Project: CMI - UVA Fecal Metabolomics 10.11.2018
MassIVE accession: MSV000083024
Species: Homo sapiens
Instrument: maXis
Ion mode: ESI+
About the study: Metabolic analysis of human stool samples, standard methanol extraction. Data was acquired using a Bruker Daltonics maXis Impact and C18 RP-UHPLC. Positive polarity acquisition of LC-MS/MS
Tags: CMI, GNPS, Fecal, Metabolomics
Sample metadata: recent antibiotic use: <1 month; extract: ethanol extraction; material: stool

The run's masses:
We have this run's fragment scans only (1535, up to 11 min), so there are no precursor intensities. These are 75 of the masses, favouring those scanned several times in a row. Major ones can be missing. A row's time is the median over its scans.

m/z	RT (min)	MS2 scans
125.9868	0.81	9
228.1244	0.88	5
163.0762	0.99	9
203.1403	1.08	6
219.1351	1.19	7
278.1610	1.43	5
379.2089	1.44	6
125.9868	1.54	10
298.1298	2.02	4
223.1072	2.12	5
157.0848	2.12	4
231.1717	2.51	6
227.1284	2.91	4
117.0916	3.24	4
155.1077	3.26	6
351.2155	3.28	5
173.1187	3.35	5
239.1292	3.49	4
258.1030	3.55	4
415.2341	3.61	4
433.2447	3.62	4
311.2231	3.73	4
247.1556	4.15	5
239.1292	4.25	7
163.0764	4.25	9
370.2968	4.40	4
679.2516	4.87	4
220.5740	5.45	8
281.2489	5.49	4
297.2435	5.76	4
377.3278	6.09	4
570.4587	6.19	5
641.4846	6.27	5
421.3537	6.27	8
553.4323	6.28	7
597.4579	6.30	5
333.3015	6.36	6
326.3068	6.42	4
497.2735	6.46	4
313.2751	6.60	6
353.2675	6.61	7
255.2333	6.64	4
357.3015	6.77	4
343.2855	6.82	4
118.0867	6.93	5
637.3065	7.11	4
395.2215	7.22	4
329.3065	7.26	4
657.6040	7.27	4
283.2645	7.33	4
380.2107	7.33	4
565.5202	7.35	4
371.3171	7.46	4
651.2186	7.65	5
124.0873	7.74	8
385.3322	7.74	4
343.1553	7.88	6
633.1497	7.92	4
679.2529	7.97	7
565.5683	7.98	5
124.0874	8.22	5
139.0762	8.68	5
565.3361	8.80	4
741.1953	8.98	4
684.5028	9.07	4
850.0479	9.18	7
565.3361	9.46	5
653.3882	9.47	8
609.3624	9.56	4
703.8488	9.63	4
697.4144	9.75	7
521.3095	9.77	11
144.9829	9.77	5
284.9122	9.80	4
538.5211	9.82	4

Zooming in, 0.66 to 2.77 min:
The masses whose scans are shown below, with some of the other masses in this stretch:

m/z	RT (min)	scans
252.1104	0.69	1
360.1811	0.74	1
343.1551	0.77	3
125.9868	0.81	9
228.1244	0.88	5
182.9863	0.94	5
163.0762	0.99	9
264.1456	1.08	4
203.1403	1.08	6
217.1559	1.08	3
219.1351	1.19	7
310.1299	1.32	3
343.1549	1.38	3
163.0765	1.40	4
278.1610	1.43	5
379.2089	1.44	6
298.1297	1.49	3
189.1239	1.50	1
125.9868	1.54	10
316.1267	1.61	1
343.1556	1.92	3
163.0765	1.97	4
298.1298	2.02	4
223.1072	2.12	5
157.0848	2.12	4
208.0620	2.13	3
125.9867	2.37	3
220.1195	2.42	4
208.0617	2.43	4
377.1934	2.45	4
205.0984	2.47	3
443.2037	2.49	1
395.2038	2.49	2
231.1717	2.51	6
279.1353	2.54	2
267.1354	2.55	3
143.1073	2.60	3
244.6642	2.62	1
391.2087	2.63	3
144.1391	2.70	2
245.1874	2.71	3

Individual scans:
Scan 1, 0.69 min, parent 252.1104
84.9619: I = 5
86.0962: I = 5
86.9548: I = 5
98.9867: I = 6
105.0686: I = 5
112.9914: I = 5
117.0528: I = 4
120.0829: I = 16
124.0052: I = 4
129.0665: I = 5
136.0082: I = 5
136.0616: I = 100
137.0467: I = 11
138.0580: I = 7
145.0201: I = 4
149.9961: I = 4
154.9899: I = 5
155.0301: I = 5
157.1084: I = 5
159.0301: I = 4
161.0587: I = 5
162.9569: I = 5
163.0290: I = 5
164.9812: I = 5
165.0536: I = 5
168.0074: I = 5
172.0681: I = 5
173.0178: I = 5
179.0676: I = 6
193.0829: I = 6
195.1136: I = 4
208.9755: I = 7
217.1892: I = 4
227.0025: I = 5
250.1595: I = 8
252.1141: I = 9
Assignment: Ion formula probably C10H14N5O3+. Confidence 0.68.
Possible structures for C10H13N5O3 [M+H]+ (probability):
- cordycepin, Nc1ncnc2c1ncn2C1OC(CO)CC1O, p=0.26
- Deoxyadenosine, Nc1ncnc2c1ncn2C1CC(O)C(CO)O1, p=0.04
- none of these, p=0.70
Peak assignments:
- 137.0467 = C5H5N4O+
- 136.0616 = C5H6N5+
- 129.0665 = C5H9N2O2+

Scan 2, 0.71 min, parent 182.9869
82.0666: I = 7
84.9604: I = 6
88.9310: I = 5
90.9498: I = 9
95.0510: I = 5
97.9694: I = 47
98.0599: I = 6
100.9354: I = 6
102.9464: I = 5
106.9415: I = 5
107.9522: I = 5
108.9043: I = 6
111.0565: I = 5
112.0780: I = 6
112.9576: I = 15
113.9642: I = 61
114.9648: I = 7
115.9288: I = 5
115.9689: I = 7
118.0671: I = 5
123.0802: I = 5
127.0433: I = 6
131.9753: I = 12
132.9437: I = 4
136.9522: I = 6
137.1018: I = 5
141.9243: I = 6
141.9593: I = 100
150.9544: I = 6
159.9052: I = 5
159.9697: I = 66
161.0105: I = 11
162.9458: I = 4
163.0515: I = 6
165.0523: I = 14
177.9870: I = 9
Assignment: Likely inorganic or metal-containing ion. Confidence 0.65.

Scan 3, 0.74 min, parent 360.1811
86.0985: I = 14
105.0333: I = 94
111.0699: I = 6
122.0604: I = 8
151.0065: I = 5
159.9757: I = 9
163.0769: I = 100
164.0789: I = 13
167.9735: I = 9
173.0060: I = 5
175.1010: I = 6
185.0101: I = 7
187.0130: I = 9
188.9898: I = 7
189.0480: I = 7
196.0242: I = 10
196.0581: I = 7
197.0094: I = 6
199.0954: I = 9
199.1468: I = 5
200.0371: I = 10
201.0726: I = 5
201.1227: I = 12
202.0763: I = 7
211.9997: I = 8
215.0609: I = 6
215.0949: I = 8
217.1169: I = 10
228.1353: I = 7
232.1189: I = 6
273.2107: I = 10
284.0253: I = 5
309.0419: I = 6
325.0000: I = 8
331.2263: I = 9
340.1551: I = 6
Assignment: Tentatively Di(propylene glycol) dibenzoate, CC(COCC(C)OC(=O)c1ccccc1)OC(=O)c1ccccc1 or a related isomer (C20H22O5, [M+NH4]+). Confidence 0.58.
Possible structures for C20H22O5 [M+NH4]+ (probability):
- Di(propylene glycol) dibenzoate, CC(COCC(C)OC(=O)c1ccccc1)OC(=O)c1ccccc1, p=0.20
- 3-(2-benzoyloxypropoxy)propyl benzoate, CC(COCCCOC(=O)c1ccccc1)OC(=O)c1ccccc1, p=0.04
- none of these, p=0.76
Peak assignments:
- 232.1189 = C10H18NO5+
- 196.0242 = C8H6NO5+
- 163.0769 = C10H11O2+
- 105.0333 = C7H5O+

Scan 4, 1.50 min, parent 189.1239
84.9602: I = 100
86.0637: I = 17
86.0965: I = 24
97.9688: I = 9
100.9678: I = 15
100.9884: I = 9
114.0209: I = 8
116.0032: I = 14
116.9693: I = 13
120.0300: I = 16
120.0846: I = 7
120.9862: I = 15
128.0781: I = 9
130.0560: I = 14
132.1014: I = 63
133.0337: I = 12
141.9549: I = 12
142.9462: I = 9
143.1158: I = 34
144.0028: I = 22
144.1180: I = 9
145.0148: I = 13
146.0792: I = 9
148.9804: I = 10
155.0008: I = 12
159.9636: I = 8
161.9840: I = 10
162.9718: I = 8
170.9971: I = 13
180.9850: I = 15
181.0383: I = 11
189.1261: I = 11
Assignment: Ion formula probably C8H17N2O3+. Much of the strong signal is not assigned to this ion.

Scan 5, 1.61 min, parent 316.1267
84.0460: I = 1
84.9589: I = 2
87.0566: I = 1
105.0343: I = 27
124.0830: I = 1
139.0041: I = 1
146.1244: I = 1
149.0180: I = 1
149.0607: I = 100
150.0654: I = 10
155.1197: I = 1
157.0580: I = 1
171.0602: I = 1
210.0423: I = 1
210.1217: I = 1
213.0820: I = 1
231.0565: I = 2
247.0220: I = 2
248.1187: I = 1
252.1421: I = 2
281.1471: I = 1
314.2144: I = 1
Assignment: Unknown.

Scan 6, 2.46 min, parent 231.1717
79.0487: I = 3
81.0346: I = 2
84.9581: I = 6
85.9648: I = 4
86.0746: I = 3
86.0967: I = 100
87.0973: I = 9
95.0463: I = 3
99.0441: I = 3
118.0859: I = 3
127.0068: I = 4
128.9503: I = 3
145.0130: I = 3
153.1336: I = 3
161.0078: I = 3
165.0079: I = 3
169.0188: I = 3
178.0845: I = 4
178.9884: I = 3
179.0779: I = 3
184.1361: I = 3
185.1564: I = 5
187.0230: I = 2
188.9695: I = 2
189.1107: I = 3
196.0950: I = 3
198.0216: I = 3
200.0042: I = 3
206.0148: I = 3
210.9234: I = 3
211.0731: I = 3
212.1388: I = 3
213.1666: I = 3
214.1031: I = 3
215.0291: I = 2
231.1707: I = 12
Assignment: Ion C11H23N2O3+, likely [M+H]+ of C11H22N2O3; structure open. Confidence 0.91. Likely class: Carboxylic acids and derivatives.
Peak assignments:
- 231.1707 = C11H23N2O3+ precursor
- 86.0967 = C5H12N+

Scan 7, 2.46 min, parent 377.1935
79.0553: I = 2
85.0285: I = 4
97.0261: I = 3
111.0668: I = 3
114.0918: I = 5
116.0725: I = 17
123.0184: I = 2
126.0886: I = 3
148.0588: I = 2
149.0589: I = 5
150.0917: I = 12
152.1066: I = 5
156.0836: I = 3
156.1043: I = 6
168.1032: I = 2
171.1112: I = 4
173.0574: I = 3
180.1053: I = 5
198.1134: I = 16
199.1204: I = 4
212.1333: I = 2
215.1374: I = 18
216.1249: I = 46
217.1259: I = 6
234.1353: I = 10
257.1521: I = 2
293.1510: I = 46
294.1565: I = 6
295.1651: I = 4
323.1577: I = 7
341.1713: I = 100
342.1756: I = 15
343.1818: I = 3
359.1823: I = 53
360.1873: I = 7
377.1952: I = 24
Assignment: Ion C16H29N2O8+, likely [M+H]+ of C16H28N2O8; structure open. Confidence 0.95. Likely class: Carboxylic acids and derivatives.
Possible structures for C16H28N2O8 [M+H]+ (probability):
- CC(C)C(NCC(=O)C(O)C(O)C(O)CO)C(=O)N1CCCC1C(=O)O (in silico), p=0.14
- none of these, p=0.86
Peak assignments:
- 377.1952 = C16H29N2O8+ precursor
- 359.1823 = C16H27N2O7+ (loss of H2O)
- 341.1713 = C16H25N2O6+ (loss of 2 H2O)
- 293.1510 = C15H21N2O4+
- 234.1353 = C10H20NO5+
- 198.1134 = C10H16NO3+
- 152.1066 = C9H14NO+
- 150.0917 = C9H12NO+
- 114.0918 = C6H12NO+

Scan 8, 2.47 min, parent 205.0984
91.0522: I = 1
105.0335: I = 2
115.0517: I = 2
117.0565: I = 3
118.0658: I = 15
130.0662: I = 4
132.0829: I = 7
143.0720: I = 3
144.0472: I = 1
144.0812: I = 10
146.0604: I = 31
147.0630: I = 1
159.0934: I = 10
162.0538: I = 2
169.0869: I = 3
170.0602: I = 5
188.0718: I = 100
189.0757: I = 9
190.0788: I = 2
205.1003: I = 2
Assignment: [M+H]+ of Tryptophan (C11H12N2O2); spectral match. c1cccc2c(CC(N)C(=O)O)c[nH]c12 Ambiguous: O=C(O)CNCc1c[nH]c2ccccc12 fits too. Belongs to Indoles and derivatives.
Peak assignments:
- 205.1003 = C11H13N2O2+ precursor
- 188.0718 = C11H10NO2+ (loss of NH3)
- 170.0602 = C11H8NO+ (loss of H2O + NH3)
- 146.0604 = C9H8NO+ (loss of C2H5NO)
- 144.0812 = C10H10N+ (loss of CH3NO2)
- 130.0662 = C9H8N+ (loss of C2H5NO2)
- 118.0658 = C8H8N+ (loss of C3H5NO2)

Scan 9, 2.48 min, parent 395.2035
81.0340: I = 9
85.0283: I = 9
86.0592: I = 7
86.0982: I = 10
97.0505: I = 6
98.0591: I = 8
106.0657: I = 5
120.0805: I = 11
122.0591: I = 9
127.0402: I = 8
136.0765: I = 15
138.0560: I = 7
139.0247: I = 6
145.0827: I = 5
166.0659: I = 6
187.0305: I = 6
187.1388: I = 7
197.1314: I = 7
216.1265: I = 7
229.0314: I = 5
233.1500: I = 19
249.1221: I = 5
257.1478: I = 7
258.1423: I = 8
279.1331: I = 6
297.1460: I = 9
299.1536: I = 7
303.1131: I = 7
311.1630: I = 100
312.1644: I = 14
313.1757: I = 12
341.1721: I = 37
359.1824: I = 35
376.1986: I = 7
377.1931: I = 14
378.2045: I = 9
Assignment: Ion formula probably C16H31N2O9+. Another ion of the same compound would help confirm this. Confidence 0.56.
Peak assignments:
- 377.1931 = C16H29N2O8+ (loss of H2O)
- 359.1824 = C16H27N2O7+ (loss of 2 H2O)
- 341.1721 = C16H25N2O6+ (loss of 3 H2O)
- 297.1460 = C14H21N2O5+
- 233.1500 = C10H21N2O4+
- 229.0314 = C4H9N2O9+
- 166.0659 = C12H8N+
- 139.0247 = C3H7O6+
- 138.0560 = C7H8NO2+
- 136.0765 = C8H10NO+
- 127.0402 = C6H7O3+
- 120.0805 = C8H10N+
- 106.0657 = C7H8N+
- 85.0283 = C4H5O2+
- 81.0340 = C5H5O+

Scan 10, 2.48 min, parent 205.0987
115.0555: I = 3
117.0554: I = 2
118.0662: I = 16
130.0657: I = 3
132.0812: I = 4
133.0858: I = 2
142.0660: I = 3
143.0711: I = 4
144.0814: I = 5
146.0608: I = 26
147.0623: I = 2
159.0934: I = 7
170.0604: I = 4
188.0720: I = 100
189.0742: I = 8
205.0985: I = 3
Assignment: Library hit: Tryptophan; C11H12N2O2; [M+H]+; NC(Cc1c[nH]c2ccccc12)C(=O)O. Alternative with the same formula: O=C(O)CNCc1c[nH]c2ccccc12. Class: Organoheterocyclic compounds > Indoles and derivatives.
Peak assignments:
- 205.0985 = C11H13N2O2+ precursor
- 188.0720 = C11H10NO2+ (loss of NH3)
- 170.0604 = C11H8NO+ (loss of H2O + NH3)
- 146.0608 = C9H8NO+ (loss of C2H5NO)
- 144.0814 = C10H10N+ (loss of CH3NO2)
- 142.0660 = C10H8N+ (loss of CH5NO2)
- 132.0812 = C9H10N+ (loss of C2H3NO2)
- 130.0657 = C9H8N+ (loss of C2H5NO2)
- 118.0662 = C8H8N+ (loss of C3H5NO2)
- 115.0555 = C9H7+ (loss of C2H6N2O2)

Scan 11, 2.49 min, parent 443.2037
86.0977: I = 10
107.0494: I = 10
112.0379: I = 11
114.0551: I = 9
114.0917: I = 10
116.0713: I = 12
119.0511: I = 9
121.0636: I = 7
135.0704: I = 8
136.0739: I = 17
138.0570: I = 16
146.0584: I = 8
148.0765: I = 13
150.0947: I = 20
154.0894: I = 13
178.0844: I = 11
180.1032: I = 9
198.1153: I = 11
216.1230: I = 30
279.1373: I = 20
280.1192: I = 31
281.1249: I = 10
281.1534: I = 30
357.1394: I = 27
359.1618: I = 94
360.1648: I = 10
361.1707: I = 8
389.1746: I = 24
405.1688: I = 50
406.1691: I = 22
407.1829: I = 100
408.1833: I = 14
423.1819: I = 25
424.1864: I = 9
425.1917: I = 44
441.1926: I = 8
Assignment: Ion C20H31N2O9+, likely [M+H]+ of C20H30N2O9; structure open. Confidence 0.72.
Possible structures for C20H30N2O9 [M+H]+ (probability):
- CC(C)C(NCC1(O)OCC(O)C(O)C1O)C(=O)NC(Cc1ccc(O)cc1)C(=O)O, p=0.17
- CC(C)C(NCC(=O)C(O)C(O)C(O)CO)C(=O)NC(Cc1ccc(O)cc1)C(=O)O (in silico), p=0.08
- none of these, p=0.75
Peak assignments:
- 425.1917 = C20H29N2O8+ (loss of H2O)
- 407.1829 = C20H27N2O7+ (loss of 2 H2O)
- 359.1618 = C19H23N2O5+
- 280.1192 = C14H18NO5+
- 216.1230 = C10H18NO4+
- 198.1153 = C13H14N2+•
- 180.1032 = C10H14NO2+
- 148.0765 = C9H10NO+
- 116.0713 = C5H10NO2+
- 114.0917 = C6H12NO+
- 114.0551 = C5H8NO2+
- 107.0494 = C7H7O+

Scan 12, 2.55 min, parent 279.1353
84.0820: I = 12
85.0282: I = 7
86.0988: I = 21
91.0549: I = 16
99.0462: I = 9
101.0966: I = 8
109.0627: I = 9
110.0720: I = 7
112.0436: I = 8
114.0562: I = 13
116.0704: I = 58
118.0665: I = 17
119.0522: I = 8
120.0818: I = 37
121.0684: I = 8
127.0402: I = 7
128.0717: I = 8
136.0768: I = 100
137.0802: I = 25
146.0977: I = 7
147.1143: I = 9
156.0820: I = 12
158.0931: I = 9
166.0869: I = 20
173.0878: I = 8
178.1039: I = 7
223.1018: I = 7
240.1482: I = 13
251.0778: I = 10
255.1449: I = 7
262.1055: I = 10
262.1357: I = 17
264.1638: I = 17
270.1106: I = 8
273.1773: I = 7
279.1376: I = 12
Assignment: Ion C14H19N2O4+, likely [M+H]+ of C14H18N2O4; structure open. Confidence 0.91. Likely class: Carboxylic acids and derivatives.
Possible structures for C14H18N2O4 [M+H]+ (probability):
- tyrosyl-proline, NC(Cc1ccc(O)cc1)C(=O)N1CCCC1C(=O)O, p=0.14
- none of these, p=0.86
Peak assignments:
- 279.1376 = C14H19N2O4+ precursor
- 166.0869 = C9H12NO2+
- 156.0820 = C11H10N+
- 147.1143 = C6H15N2O2+
- 146.0977 = C10H12N+
- 136.0768 = C8H10NO+
- 128.0717 = C6H10NO2+
- 127.0402 = C6H7O3+
- 120.0818 = C8H10N+
- 118.0665 = C8H8N+
- 116.0704 = C5H10NO2+
- 114.0562 = C5H8NO2+
- 101.0966 = C6H13O+
- 91.0549 = C7H7+
- 85.0282 = C4H5O2+
- 84.0820 = C5H10N+

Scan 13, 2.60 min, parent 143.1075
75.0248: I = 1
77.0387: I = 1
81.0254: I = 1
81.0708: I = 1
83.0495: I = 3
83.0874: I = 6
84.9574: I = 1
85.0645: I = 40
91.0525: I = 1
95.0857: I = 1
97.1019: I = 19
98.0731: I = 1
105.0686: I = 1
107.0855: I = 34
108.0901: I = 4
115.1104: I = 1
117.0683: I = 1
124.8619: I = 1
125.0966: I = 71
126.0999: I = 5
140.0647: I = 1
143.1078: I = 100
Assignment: Ion C8H15O2+, likely [M+H]+ of C8H14O2; structure open. Confidence 0.79.
Peak assignments:
- 143.1078 = C8H15O2+ precursor
- 125.0966 = C8H13O+ (loss of H2O)
- 107.0855 = C8H11+ (loss of 2 H2O)
- 97.1019 = C7H13+ (loss of CH2O2)
- 85.0645 = C5H9O+ (loss of C3H6O)
- 83.0495 = C5H7O+ (loss of C3H8O)

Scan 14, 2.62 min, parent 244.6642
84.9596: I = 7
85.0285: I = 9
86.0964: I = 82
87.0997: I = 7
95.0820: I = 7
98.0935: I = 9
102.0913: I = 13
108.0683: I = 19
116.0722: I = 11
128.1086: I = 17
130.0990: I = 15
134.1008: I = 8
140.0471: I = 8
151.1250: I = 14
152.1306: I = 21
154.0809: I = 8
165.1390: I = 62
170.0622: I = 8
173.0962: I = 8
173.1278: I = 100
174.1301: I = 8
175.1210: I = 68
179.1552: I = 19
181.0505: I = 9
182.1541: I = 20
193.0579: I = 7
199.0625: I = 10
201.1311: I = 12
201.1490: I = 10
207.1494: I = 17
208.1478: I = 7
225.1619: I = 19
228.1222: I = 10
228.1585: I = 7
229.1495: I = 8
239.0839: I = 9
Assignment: Unknown.

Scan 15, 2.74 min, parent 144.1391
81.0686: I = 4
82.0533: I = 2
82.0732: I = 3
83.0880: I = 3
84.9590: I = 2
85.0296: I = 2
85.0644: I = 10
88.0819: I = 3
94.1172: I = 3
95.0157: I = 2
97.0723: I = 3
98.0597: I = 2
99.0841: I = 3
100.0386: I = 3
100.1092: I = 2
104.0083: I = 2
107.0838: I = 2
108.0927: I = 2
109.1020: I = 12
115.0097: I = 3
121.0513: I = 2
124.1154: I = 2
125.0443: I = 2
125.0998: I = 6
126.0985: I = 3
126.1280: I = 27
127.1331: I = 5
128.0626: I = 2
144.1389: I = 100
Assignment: Composition C8H18NO+; not identified further. Confidence 1.00.
Possible structures for C8H17NO [M+H]+ (probability):
- Pseudoconhydrine, CCCC1CCC(O)CN1, p=0.14
- 1-aminooct-6-en-2-ol, CC=CCCCC(O)CN, p=0.04
- none of these, p=0.82
Peak assignments:
- 144.1389 = C8H18NO+ precursor
- 126.1280 = C8H16N+ (loss of H2O)
- 109.1020 = C8H13+ (loss of H2O + NH3)
- 85.0644 = C5H9O+ (loss of C3H9N)

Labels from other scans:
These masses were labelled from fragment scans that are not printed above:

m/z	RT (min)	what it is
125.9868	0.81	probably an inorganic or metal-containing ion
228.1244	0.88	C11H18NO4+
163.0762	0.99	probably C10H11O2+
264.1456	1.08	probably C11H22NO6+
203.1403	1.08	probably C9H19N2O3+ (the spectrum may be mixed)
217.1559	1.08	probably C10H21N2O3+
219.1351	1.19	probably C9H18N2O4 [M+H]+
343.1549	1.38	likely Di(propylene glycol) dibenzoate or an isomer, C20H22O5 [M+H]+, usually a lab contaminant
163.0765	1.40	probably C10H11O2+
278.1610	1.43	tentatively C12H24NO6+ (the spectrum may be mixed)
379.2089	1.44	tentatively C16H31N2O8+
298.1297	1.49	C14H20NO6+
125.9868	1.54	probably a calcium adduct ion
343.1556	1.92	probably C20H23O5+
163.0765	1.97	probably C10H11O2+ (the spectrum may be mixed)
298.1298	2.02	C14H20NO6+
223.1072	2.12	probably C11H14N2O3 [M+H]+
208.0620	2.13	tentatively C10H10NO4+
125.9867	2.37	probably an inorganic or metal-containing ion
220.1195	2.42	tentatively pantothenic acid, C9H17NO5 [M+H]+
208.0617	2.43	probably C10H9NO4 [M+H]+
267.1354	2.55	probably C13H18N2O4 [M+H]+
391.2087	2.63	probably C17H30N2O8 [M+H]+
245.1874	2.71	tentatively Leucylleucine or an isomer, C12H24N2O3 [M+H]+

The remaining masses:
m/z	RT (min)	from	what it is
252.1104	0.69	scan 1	tentatively C10H14N5O3+
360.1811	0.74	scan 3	tentatively Di(propylene glycol) dibenzoate or an isomer, C20H22O5 [M+NH4]+, usually a lab contaminant
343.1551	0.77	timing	probably [M+H]+ of the molecule that gives 360.1811 (tentatively Di(propylene glycol) dibenzoate or an isomer), usually a lab contaminant
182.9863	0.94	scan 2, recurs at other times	probably an inorganic or metal-containing ion (perhaps background, or a peak's tail)
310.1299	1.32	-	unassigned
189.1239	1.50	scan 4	tentatively C8H17N2O3+ (the spectrum may be mixed)
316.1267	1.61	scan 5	unassigned
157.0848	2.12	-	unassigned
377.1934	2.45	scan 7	probably C16H28N2O8 [M+H]+
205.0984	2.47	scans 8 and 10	putatively Tryptophan or an isomer, C11H12N2O2 [M+H]+
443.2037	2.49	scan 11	probably C20H30N2O9 [M+H]+
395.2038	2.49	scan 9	tentatively C16H31N2O9+
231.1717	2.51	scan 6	probably C11H22N2O3 [M+H]+
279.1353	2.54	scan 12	probably C14H18N2O4 [M+H]+
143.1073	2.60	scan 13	probably C8H14O2 [M+H]+
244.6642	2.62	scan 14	unassigned
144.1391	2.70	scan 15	C8H18NO+

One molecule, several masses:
- At 0.74 min, 2 masses probably come from one molecule, tentatively Di(propylene glycol) dibenzoate or an isomer (C20H22O5), usually a lab contaminant: 360.1811 [M+NH4]+ and 343.1551 [M+H]+.